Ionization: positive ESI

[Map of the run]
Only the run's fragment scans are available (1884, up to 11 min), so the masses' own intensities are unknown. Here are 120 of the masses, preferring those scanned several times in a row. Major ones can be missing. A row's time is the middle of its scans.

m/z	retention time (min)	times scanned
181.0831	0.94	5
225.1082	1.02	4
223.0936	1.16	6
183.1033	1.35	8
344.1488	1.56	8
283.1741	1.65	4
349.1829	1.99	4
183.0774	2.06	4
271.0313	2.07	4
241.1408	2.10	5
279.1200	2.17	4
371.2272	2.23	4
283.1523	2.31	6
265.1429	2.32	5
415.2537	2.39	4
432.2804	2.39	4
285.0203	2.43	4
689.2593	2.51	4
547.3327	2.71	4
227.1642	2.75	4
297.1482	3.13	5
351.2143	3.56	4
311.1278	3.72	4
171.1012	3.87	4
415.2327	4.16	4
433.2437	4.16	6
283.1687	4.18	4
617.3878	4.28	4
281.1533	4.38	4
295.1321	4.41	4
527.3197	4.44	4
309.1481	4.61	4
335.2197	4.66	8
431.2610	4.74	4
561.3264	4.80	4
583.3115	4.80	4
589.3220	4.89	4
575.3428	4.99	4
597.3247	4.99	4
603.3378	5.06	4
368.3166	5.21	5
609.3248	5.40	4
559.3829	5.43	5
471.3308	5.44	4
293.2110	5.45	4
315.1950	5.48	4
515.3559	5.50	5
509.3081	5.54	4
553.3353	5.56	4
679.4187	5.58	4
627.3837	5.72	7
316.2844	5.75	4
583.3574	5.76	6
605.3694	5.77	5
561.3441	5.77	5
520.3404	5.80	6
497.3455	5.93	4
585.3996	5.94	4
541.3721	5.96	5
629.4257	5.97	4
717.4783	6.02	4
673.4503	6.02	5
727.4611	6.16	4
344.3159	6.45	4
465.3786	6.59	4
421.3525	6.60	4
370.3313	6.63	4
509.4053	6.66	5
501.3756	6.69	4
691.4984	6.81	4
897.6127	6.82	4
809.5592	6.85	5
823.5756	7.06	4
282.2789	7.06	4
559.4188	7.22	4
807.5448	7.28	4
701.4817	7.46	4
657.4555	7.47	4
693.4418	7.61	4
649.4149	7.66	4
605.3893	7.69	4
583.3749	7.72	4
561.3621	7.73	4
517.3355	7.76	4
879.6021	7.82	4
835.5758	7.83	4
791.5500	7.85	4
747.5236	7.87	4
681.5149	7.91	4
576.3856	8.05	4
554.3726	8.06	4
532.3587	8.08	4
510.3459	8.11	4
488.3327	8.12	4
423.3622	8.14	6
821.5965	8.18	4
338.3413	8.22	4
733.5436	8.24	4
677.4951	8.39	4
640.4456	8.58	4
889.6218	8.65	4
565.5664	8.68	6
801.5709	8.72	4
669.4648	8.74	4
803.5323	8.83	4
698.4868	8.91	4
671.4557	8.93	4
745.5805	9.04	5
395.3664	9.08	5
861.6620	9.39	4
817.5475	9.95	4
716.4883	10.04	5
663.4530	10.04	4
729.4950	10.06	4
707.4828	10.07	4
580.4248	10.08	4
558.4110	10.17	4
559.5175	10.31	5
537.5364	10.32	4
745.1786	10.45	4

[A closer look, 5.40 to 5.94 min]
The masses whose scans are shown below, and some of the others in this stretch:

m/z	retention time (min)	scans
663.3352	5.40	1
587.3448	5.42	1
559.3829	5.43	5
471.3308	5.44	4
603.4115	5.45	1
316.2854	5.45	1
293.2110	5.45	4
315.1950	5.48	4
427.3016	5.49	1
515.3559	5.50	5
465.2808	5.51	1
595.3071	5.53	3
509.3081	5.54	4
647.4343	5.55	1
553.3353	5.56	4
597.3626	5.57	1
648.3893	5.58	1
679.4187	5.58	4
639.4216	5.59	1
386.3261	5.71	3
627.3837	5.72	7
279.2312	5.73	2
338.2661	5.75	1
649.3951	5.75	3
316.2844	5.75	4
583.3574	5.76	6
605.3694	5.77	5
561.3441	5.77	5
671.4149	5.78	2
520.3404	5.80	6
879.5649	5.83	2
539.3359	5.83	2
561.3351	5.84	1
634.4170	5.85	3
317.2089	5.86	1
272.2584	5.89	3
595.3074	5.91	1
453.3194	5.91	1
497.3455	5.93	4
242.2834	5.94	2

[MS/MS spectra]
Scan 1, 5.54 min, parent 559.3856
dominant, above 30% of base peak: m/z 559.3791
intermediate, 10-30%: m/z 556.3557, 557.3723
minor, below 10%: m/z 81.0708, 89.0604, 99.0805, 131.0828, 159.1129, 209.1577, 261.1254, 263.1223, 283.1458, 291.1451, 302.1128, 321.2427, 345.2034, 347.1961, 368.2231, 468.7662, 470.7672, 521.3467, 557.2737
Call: Small ions: 159.1129 C7H15N2O2+, 99.0805 C6H11O+. No confident formula. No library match.

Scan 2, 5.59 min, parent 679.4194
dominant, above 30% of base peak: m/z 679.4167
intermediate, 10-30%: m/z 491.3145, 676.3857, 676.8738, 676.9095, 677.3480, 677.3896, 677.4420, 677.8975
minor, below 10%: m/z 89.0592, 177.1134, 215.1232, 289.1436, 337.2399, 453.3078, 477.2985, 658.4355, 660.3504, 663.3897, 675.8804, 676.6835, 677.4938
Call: Best ion formula, uncertain: C39H60NaO8+. This scan alone may not settle the call.

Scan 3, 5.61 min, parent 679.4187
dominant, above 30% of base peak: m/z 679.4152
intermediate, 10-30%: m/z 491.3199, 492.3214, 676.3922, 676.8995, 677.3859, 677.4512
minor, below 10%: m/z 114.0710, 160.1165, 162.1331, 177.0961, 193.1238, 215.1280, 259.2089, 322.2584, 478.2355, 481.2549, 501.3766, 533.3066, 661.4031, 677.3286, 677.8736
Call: Best ion formula, uncertain: C39H60NaO8+. This scan alone may not settle the call.

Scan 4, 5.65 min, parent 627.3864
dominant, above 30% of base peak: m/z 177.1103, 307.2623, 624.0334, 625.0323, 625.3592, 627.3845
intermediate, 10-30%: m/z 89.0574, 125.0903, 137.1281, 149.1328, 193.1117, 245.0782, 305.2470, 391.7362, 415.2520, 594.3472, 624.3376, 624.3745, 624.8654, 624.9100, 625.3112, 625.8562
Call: Best ion formula, uncertain: C35H56NaO8+. This scan alone may not settle the call. Much of the strong signal is not assigned to this ion.

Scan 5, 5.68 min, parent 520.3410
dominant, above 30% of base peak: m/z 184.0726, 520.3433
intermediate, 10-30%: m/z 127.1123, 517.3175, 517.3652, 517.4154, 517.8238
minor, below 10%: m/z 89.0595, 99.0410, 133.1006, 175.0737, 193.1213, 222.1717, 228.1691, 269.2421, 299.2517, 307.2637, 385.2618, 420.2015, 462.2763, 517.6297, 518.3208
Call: Tentatively the lipid LPC 18:2 (C26H50NO7P, [M+H]+). This scan alone may not settle the call.
Fragment ions:
127.1123 C8H15O+
133.1006 C10H13+
184.0726 C5H15NO4P+
193.1213 C12H17O2+
307.2637 C20H35O2+
520.3433 C26H51NO7P+ precursor

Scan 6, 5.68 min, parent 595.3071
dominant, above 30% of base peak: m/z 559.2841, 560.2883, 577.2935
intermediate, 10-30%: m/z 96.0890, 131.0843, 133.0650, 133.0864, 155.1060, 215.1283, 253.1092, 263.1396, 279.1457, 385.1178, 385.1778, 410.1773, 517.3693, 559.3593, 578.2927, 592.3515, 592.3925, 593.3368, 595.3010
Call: Best ion formula, uncertain: C38H43O6+. This scan alone may not settle the call.
Fragment ions:
131.0843 C10H11+
133.0650 C9H9O+
155.1060 C9H15O2+
215.1283 C11H19O4+
385.1778 C26H25O3+
559.2841 C38H39O4+ loss of 2 H2O
577.2935 C38H41O5+ loss of H2O
595.3010 C38H43O6+ precursor

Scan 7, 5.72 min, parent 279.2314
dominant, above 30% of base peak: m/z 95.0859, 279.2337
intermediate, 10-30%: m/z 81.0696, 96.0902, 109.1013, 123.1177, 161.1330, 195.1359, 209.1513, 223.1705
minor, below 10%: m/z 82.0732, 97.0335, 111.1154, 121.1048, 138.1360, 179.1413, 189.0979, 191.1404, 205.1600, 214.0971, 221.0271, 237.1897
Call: Small ions: 109.1013 C8H13+, 95.0859 C7H11+, 81.0696 C6H9+. No confident formula. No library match.

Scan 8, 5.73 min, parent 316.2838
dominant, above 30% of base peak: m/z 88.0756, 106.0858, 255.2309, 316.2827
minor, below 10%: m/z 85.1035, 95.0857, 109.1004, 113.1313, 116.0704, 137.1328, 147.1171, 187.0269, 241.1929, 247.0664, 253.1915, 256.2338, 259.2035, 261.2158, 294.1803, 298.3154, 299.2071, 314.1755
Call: C18H38NO3+; most likely C18H37NO3 as [M+H]+. No structure assigned. This scan alone may not settle the call.
Fragment ions:
88.0756 C4H10NO+
106.0858 C4H12NO2+
109.1004 C8H13+
116.0704 C5H10NO2+
137.1328 C10H17+
147.1171 C11H15+
255.2309 C16H31O2+ loss of C2H7NO
316.2827 C18H38NO3+ precursor
Possible structures for C18H37NO3 [M+H]+ (probability):
N,N-bis(2-hydroxyethyl)tetradecanamide, CCCCCCCCCCCCCC(=O)N(CCO)CCO, p=13%
something else, p=87%

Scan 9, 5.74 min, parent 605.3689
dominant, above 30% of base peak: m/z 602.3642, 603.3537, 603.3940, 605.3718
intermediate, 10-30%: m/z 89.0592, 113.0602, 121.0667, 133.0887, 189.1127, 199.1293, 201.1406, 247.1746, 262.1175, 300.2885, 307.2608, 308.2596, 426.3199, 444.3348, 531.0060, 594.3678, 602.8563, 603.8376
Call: Small ions: 89.0592 C4H9O2+. Often a marker: 89.0592 (polyethylene glycol unit); isomers are possible. No confident formula. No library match.

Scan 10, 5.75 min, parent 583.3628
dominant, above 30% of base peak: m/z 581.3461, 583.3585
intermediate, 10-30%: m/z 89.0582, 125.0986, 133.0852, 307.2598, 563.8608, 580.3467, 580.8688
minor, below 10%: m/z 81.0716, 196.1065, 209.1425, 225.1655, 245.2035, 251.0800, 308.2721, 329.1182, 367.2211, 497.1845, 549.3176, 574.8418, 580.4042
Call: Best ion formula, uncertain: C33H52NaO7+. This scan alone may not settle the call.

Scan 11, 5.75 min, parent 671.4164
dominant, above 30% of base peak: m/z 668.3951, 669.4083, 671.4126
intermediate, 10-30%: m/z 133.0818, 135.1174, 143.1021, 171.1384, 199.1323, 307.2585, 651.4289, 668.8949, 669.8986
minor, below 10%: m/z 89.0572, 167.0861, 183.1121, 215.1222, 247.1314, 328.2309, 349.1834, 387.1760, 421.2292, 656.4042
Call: Best ion formula, uncertain: C37H60NaO9+. This scan alone may not settle the call.

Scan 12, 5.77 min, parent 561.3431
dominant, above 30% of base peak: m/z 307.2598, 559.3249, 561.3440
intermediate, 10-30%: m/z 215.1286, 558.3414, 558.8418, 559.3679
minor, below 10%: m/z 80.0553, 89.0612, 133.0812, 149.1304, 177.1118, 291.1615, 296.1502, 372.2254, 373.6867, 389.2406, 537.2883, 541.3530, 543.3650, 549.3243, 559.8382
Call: Best ion formula, uncertain: C32H49O8+. This scan alone may not settle the call.

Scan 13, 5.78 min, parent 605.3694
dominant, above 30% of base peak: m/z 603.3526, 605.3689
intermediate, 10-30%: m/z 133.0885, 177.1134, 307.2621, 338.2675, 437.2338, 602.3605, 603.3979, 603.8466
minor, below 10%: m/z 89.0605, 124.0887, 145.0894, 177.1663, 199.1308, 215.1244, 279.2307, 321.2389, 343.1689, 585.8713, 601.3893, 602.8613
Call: Best ion formula, uncertain: C34H53O9+. This scan alone may not settle the call.

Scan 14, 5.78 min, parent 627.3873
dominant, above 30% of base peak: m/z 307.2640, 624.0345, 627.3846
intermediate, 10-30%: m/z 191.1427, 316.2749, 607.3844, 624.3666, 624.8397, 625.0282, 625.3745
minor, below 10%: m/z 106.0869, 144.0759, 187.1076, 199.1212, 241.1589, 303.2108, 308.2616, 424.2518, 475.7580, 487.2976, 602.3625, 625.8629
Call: Best ion formula, uncertain: C35H56NaO8+. This scan alone may not settle the call.

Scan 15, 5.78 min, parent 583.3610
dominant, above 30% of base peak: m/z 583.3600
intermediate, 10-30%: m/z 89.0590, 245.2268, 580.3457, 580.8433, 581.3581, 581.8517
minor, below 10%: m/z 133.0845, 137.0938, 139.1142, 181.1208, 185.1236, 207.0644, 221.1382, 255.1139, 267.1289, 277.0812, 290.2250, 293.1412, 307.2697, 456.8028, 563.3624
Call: Best ion formula, uncertain: C33H52NaO7+. This scan alone may not settle the call.

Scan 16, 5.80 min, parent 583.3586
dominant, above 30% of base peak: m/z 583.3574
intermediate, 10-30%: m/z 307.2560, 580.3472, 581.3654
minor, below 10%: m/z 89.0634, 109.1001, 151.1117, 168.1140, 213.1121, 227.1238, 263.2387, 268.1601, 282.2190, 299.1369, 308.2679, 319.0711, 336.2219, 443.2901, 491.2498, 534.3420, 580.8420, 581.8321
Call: Best ion formula, uncertain: C33H52NaO7+. This scan alone may not settle the call.

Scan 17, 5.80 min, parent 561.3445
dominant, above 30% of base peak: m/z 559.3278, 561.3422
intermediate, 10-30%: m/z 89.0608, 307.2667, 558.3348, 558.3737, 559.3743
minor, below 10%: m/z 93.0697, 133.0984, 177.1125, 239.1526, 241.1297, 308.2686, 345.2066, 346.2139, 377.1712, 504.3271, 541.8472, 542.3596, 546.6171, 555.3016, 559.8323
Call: Best ion formula, uncertain: C32H49O8+. This scan alone may not settle the call.

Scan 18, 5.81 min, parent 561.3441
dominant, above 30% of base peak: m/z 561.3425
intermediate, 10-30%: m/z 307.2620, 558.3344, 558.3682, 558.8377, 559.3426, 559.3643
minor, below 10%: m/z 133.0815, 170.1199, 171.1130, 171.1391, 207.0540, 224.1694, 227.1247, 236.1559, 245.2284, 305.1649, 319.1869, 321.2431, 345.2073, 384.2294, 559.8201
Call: Best ion formula, uncertain: C32H49O8+. This scan alone may not settle the call.

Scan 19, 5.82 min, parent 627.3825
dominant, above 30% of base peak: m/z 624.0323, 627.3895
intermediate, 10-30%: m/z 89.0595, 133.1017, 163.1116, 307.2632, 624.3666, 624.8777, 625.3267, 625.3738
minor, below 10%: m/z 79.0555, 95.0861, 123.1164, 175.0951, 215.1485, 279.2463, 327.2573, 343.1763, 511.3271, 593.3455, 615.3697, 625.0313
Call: Small ions: 163.1116 C11H15O+, 123.1164 C9H15+, 89.0595 C4H9O2+. Often a marker: 89.0595 (polyethylene glycol unit); isomers are possible. No confident formula. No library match.

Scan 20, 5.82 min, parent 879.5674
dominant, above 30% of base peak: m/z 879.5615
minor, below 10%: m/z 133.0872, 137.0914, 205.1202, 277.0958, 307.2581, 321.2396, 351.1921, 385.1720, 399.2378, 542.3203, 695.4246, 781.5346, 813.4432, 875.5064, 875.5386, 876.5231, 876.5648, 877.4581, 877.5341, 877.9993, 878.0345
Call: No confident formula. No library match.

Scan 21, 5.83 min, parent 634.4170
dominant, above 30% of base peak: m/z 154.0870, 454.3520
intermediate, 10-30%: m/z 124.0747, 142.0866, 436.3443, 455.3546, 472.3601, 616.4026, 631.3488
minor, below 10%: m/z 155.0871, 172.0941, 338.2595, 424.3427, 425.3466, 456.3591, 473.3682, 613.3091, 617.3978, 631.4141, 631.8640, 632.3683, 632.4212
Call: Losses from the precursor: C6H12O6 to 454.3520. Small ions: 142.0866 C7H12NO2+. No confident formula. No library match.

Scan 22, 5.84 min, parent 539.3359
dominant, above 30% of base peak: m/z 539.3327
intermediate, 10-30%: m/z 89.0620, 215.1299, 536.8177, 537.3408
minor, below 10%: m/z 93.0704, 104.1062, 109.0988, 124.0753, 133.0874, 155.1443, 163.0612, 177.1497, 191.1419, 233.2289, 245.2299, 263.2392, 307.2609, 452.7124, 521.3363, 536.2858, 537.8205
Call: Best ion formula, uncertain: C31H48NaO6+. This scan alone may not settle the call.

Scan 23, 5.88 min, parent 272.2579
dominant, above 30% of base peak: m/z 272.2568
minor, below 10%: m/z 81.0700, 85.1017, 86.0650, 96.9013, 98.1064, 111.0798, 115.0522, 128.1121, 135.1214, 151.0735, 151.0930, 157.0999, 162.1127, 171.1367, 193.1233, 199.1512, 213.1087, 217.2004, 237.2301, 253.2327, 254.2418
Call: Best ion formula, uncertain: C16H34NO2+.

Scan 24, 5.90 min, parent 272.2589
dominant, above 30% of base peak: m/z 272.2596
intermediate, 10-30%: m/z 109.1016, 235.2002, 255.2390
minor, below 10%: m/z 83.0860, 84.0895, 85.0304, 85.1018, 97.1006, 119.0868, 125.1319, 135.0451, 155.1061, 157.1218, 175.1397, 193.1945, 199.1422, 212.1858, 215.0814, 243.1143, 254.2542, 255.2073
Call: Small ions: 157.1218 C9H17O2+, 125.1319 C9H17+, 97.1006 C7H13+, 83.0860 C6H11+. No confident formula. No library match.

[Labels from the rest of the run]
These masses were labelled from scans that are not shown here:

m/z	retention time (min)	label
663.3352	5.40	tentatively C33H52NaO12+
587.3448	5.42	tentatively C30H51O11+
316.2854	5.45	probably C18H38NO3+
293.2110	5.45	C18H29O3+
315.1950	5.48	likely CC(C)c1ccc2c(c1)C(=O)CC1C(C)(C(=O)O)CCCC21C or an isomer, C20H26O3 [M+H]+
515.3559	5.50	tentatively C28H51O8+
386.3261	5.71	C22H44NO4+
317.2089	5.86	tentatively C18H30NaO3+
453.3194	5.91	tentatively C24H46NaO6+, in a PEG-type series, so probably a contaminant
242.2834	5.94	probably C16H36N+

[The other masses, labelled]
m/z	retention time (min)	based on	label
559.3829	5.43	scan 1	unassigned
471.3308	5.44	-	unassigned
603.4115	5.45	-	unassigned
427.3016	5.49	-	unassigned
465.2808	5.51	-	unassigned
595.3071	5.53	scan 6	tentatively C38H43O6+
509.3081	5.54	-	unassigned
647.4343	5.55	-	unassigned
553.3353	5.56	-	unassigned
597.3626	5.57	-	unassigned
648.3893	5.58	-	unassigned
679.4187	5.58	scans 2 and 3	tentatively C39H60NaO8+
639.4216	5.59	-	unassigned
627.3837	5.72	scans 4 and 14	tentatively C35H56NaO8+ (the spectrum may be mixed), in a PEG-type series, so probably a contaminant
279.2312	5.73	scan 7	unassigned
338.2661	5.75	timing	probably [M+Na]+ of the molecule that gives 316.2844 (C18H37NO3)
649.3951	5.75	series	likely a PEG-type polymer or detergent, one of a series with steps of C2H4O
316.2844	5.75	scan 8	probably C18H37NO3 [M+H]+
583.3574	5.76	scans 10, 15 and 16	tentatively C33H52NaO7+, in a PEG-type series, so probably a contaminant
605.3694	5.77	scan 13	tentatively C34H53O9+, in a PEG-type series, so probably a contaminant
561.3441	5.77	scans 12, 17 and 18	tentatively C32H49O8+, in a PEG-type series, so probably a contaminant
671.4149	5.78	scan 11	tentatively C37H60NaO9+
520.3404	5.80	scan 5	tentatively LPC 18:2, C26H50NO7P [M+H]+
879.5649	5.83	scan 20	unassigned
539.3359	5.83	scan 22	tentatively C31H48NaO6+
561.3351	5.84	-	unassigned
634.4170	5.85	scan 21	unassigned
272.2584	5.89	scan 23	tentatively C16H34NO2+
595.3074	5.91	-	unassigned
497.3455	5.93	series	likely a PEG-type polymer or detergent, one of a series with steps of C2H4O

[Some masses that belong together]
- At 5.75 min, 2 masses probably come from one molecule, C18H37NO3: 316.2844 [M+H]+ and 338.2661 [M+Na]+.